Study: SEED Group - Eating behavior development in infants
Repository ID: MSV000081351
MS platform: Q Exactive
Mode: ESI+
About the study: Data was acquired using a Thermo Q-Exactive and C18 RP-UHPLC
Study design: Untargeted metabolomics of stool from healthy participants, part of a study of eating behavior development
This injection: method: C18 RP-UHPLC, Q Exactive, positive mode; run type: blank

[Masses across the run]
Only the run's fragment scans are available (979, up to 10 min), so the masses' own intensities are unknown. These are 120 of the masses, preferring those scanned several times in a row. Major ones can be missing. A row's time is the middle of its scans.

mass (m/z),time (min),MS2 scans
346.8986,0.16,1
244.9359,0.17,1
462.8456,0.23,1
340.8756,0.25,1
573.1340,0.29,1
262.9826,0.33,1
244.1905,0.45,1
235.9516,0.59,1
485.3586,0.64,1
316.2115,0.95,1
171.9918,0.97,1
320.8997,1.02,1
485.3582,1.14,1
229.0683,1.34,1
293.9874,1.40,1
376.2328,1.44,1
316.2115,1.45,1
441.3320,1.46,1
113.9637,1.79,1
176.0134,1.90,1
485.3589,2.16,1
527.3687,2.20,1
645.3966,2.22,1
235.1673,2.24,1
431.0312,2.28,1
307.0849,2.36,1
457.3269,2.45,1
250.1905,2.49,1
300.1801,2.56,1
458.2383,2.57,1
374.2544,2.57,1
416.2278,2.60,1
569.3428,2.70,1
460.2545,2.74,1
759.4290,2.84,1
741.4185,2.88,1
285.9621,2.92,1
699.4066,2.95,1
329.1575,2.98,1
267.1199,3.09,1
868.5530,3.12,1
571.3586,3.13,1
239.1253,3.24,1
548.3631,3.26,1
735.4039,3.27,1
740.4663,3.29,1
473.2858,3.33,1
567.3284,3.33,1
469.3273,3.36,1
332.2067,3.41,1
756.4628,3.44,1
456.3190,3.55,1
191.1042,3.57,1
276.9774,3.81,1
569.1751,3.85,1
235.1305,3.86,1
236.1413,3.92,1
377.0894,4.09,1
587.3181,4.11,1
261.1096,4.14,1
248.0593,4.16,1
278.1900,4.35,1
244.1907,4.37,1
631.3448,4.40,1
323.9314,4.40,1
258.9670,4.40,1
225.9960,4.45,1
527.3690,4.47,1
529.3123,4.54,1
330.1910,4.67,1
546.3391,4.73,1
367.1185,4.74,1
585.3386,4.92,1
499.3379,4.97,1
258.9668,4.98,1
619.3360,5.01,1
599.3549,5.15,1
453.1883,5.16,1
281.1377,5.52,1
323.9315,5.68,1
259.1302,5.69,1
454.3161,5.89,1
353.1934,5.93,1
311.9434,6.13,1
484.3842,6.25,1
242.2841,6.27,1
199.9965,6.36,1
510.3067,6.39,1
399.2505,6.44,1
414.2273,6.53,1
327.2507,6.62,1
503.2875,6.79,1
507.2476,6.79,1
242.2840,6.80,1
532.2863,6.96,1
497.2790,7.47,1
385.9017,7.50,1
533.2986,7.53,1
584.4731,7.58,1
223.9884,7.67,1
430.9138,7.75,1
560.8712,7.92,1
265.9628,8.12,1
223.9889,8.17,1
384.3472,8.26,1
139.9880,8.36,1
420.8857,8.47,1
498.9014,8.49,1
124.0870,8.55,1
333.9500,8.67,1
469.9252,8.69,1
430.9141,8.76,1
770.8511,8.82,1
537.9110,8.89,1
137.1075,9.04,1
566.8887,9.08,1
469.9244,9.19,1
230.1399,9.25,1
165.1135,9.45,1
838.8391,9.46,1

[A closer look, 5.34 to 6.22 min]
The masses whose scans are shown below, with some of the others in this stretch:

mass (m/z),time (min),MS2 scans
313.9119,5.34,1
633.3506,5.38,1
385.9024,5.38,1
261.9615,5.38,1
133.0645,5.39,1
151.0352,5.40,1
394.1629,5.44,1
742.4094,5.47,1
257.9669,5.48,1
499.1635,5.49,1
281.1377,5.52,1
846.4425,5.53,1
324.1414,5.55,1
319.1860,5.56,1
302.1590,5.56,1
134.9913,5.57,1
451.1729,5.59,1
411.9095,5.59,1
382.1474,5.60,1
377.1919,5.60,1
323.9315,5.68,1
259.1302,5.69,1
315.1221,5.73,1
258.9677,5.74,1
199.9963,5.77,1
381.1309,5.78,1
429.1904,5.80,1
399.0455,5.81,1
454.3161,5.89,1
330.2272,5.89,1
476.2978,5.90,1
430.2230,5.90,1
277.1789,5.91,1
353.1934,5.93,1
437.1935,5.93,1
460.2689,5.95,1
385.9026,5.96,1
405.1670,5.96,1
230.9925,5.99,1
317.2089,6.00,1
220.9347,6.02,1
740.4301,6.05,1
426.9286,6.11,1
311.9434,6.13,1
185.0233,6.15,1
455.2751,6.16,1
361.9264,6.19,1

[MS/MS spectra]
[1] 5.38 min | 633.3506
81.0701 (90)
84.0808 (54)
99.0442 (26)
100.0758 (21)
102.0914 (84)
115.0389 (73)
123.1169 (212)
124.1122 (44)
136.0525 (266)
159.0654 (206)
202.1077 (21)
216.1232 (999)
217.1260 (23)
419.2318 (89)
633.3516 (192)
Fragments with one fitting formula: 123.1169 C9H15+, 115.0389 C5H7O3+, 102.0914 C5H12NO+, 84.0808 C5H10N+, 81.0701 C6H9+.

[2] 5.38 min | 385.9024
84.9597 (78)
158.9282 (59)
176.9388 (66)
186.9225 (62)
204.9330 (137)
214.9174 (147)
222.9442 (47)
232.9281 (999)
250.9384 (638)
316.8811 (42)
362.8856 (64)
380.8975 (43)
Reads as inorganic or metal-containing ion.

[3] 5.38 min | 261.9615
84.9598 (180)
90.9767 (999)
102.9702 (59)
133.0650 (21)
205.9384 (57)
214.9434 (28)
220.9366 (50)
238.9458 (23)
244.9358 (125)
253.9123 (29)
Reads as inorganic or metal-containing ion.

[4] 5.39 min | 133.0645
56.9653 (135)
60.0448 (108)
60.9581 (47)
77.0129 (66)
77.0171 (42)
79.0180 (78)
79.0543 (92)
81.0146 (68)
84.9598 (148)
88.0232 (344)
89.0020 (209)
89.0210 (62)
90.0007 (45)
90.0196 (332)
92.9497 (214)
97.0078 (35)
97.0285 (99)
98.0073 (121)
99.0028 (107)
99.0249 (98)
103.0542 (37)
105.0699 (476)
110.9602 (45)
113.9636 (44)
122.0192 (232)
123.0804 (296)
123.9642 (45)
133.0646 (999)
Composition C9H9O+; not identified further. Much of the strong signal is not assigned to this ion.

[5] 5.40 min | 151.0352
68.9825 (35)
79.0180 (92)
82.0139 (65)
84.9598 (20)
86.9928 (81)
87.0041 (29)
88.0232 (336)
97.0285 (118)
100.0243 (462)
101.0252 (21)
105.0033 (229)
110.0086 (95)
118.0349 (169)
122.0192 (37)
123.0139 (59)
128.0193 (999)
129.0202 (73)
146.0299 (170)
Likely magnesium adduct ion: MgC5H7N2O2+. A better scan would help confirm this.

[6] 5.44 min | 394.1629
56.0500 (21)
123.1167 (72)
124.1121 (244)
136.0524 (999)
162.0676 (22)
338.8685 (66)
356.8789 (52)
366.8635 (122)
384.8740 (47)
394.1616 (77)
Fragments with one fitting formula: 124.1121 C8H14N+, 123.1167 C9H15+. Ranked ion formulas (unconfirmed): C23H24NO5+ 0.14; C16H29NO8P+ 0.10.

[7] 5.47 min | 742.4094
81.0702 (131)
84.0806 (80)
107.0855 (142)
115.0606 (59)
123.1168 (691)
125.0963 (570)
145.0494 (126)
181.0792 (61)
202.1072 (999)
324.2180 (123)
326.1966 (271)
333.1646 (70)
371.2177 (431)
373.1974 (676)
Fragments with one fitting formula: 125.0963 C8H13O+, 123.1168 C9H15+, 107.0855 C8H11+, 84.0806 C5H10N+, 81.0702 C6H9+.

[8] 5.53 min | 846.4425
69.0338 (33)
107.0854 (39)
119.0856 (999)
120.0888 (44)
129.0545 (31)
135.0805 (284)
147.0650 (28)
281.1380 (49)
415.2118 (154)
Fragments with one fitting formula: 135.0805 C9H11O+, 119.0856 C9H11+.

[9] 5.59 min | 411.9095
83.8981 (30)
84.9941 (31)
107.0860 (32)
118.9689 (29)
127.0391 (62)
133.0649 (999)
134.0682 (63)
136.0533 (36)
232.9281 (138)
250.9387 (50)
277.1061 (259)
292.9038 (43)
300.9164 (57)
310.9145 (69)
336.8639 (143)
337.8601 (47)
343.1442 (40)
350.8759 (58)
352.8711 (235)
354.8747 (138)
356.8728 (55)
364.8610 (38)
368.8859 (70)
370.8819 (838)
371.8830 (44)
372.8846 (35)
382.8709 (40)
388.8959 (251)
Reads as inorganic or metal-containing ion.

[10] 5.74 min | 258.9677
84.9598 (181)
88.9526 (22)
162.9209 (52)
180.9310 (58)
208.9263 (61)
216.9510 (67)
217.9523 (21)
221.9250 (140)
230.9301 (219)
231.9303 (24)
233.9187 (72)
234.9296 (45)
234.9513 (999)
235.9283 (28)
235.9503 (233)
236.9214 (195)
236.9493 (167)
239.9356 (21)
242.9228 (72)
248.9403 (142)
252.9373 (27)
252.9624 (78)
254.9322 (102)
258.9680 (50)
Reads as inorganic or metal-containing ion.

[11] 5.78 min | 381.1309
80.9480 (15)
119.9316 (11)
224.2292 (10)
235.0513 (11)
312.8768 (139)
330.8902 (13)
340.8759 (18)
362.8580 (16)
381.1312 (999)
Ion formula probably C20H22NaO6+.

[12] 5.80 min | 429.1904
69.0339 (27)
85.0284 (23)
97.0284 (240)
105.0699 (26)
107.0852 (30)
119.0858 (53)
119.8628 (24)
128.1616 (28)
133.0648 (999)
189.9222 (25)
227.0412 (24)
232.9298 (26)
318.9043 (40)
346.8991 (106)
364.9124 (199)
Ion formula probably C24H29O7+.
Peak formulas, by exact mass: m/z 97.0284 C5H5O2+ | m/z 119.0858 C9H11+ | m/z 133.0648 C9H9O+

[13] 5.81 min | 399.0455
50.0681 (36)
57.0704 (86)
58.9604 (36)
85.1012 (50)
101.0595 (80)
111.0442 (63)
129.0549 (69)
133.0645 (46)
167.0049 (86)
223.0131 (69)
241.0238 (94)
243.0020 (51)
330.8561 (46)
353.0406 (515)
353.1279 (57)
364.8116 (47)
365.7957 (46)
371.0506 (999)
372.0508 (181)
Mass differences fit CO to 371.0506, CH2O2 to 353.0406. Fragments with one fitting formula: 129.0549 C6H9O3+, 111.0442 C6H7O2+, 85.1012 C6H13+, 57.0704 C4H9+. Ranked ion formulas (unconfirmed): C9H21O13P2+ 0.37.

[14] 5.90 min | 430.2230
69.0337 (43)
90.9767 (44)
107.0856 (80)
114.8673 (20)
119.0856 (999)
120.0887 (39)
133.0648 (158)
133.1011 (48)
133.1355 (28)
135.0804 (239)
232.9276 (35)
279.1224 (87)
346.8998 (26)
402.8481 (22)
Likely formula C24H28O6 ([M+NH4]+, ion C24H32NO6+).
Peak formulas, by exact mass: m/z 69.0337 C4H5O+ | m/z 107.0856 C8H11+ | m/z 119.0856 C9H11+ | m/z 133.0648 C9H9O+ | m/z 133.1011 C10H13+ | m/z 135.0804 C9H11O+ | m/z 279.1224 C15H19O5+

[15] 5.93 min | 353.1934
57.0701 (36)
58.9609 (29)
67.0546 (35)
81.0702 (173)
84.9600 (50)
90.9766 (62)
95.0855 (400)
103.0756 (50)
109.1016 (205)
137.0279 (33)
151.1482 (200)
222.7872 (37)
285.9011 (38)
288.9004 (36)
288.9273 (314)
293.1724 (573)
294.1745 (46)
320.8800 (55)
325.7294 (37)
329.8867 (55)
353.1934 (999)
Ion formula probably C17H30NaO6+.
Ranked candidates for C17H30O6 [M+Na]+: CC(=O)OC1C(C(C)(C)O)CC2C(C)(O)C(O)CCC2(C)C1O 0.12 | not listed 0.88
Peak formulas, by exact mass: m/z 57.0701 C4H9+ | m/z 67.0546 C5H7+ | m/z 81.0702 C6H9+ | m/z 95.0855 C7H11+ | m/z 103.0756 C5H11O2+ | m/z 109.1016 C8H13+ | m/z 151.1482 C11H19+ | m/z 293.1724 C15H26NaO4+ | m/z 353.1934 C17H30NaO6+ (precursor)

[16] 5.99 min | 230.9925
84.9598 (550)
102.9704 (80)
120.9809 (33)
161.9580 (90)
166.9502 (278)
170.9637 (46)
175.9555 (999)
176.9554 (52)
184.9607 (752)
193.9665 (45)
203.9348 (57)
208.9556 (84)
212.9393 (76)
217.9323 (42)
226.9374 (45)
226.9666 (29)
Reads as inorganic or metal-containing ion.

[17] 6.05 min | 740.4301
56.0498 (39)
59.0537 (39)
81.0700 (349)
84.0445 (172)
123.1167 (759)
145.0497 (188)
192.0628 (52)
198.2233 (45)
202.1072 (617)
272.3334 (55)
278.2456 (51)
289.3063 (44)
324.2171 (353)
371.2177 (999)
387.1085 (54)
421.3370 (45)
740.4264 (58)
Fragments with one fitting formula: 123.1167 C9H15+, 84.0445 C4H6NO+, 81.0700 C6H9+. Commonly read as 84.0445 (glutamate or glutamine fragment), though other structures fit.

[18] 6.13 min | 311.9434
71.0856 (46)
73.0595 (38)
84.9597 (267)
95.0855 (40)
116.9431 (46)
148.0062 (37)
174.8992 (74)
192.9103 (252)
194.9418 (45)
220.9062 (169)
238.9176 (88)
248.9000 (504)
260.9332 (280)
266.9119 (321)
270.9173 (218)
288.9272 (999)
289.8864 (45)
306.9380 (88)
Reads as inorganic or metal-containing ion.

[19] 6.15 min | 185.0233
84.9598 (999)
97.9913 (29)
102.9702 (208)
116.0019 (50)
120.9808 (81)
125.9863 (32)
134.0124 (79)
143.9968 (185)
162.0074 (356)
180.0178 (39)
Likely calcium adduct ion: CaC5H9N2O3+.

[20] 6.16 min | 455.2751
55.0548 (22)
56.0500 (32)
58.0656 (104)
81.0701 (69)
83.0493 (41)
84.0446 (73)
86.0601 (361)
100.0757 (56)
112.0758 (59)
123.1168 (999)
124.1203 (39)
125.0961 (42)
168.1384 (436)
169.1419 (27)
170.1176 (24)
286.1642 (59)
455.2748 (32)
Fragments with one fitting formula: 168.1384 C10H18NO+, 123.1168 C9H15+, 112.0758 C6H10NO+, 100.0757 C5H10NO+, 86.0601 C4H8NO+, 84.0446 C4H6NO+, 81.0701 C6H9+, 58.0656 C3H8N+. Ranked ion formulas (unconfirmed): C23H39N2O7+ 0.39.

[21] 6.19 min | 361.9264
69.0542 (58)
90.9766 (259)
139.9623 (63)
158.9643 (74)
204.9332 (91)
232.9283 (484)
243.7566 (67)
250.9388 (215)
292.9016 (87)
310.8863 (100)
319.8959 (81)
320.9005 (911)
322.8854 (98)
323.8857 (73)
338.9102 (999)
Reads as inorganic or metal-containing ion.

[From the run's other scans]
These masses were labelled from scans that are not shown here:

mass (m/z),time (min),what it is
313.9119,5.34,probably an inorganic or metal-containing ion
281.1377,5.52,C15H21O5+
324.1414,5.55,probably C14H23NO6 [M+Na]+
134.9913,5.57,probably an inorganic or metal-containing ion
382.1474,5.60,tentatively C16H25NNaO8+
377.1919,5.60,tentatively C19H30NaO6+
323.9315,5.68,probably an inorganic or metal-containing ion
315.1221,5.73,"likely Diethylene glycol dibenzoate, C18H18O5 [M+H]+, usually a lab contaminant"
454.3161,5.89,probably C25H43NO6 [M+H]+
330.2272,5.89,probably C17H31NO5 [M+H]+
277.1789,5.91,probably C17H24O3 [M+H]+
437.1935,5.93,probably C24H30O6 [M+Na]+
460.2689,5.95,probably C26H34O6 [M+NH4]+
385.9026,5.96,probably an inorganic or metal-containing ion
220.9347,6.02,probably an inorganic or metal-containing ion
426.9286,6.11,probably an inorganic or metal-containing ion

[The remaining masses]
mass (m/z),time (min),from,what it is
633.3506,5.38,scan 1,unknown
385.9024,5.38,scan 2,probably an inorganic or metal-containing ion
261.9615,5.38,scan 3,probably an inorganic or metal-containing ion
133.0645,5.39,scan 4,probably C9H9O+ (the spectrum may be mixed)
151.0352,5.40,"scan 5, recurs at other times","probably a magnesium adduct ion (perhaps background, or a peak's tail)"
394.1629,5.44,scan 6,unknown
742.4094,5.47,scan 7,unknown
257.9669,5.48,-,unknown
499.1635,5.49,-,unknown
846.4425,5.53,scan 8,unknown
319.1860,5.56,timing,probably [M+NH4]+ of the molecule that gives 324.1414 (C14H23NO6)
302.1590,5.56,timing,probably [M+H]+ of the molecule that gives 324.1414 (C14H23NO6)
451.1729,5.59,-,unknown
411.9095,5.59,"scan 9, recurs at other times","probably an inorganic or metal-containing ion (perhaps background, or a peak's tail)"
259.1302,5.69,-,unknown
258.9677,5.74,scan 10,probably an inorganic or metal-containing ion
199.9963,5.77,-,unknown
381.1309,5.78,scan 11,tentatively C20H22NaO6+
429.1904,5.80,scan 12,tentatively C24H29O7+
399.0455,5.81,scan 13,unknown
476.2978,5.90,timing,probably [M+Na]+ of the molecule that gives 454.3161 (C25H43NO6)
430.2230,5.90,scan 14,probably C24H28O6 [M+NH4]+
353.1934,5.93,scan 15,tentatively C17H30NaO6+
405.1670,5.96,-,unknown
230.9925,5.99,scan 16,probably an inorganic or metal-containing ion
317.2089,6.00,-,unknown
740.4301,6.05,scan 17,unknown
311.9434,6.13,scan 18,probably an inorganic or metal-containing ion
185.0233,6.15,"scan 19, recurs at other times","probably a calcium adduct ion (perhaps background, or a peak's tail)"
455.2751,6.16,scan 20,unknown
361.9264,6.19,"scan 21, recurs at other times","probably an inorganic or metal-containing ion (perhaps background, or a peak's tail)"

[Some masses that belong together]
- At 5.55 min, 3 masses probably come from one molecule, C14H23NO6: 324.1414 [M+Na]+, 302.1590 [M+H]+ and 319.1860 [M+NH4]+.
- At 5.89 min, 2 masses probably come from one molecule, C25H43NO6: 454.3161 [M+H]+ and 476.2978 [M+Na]+.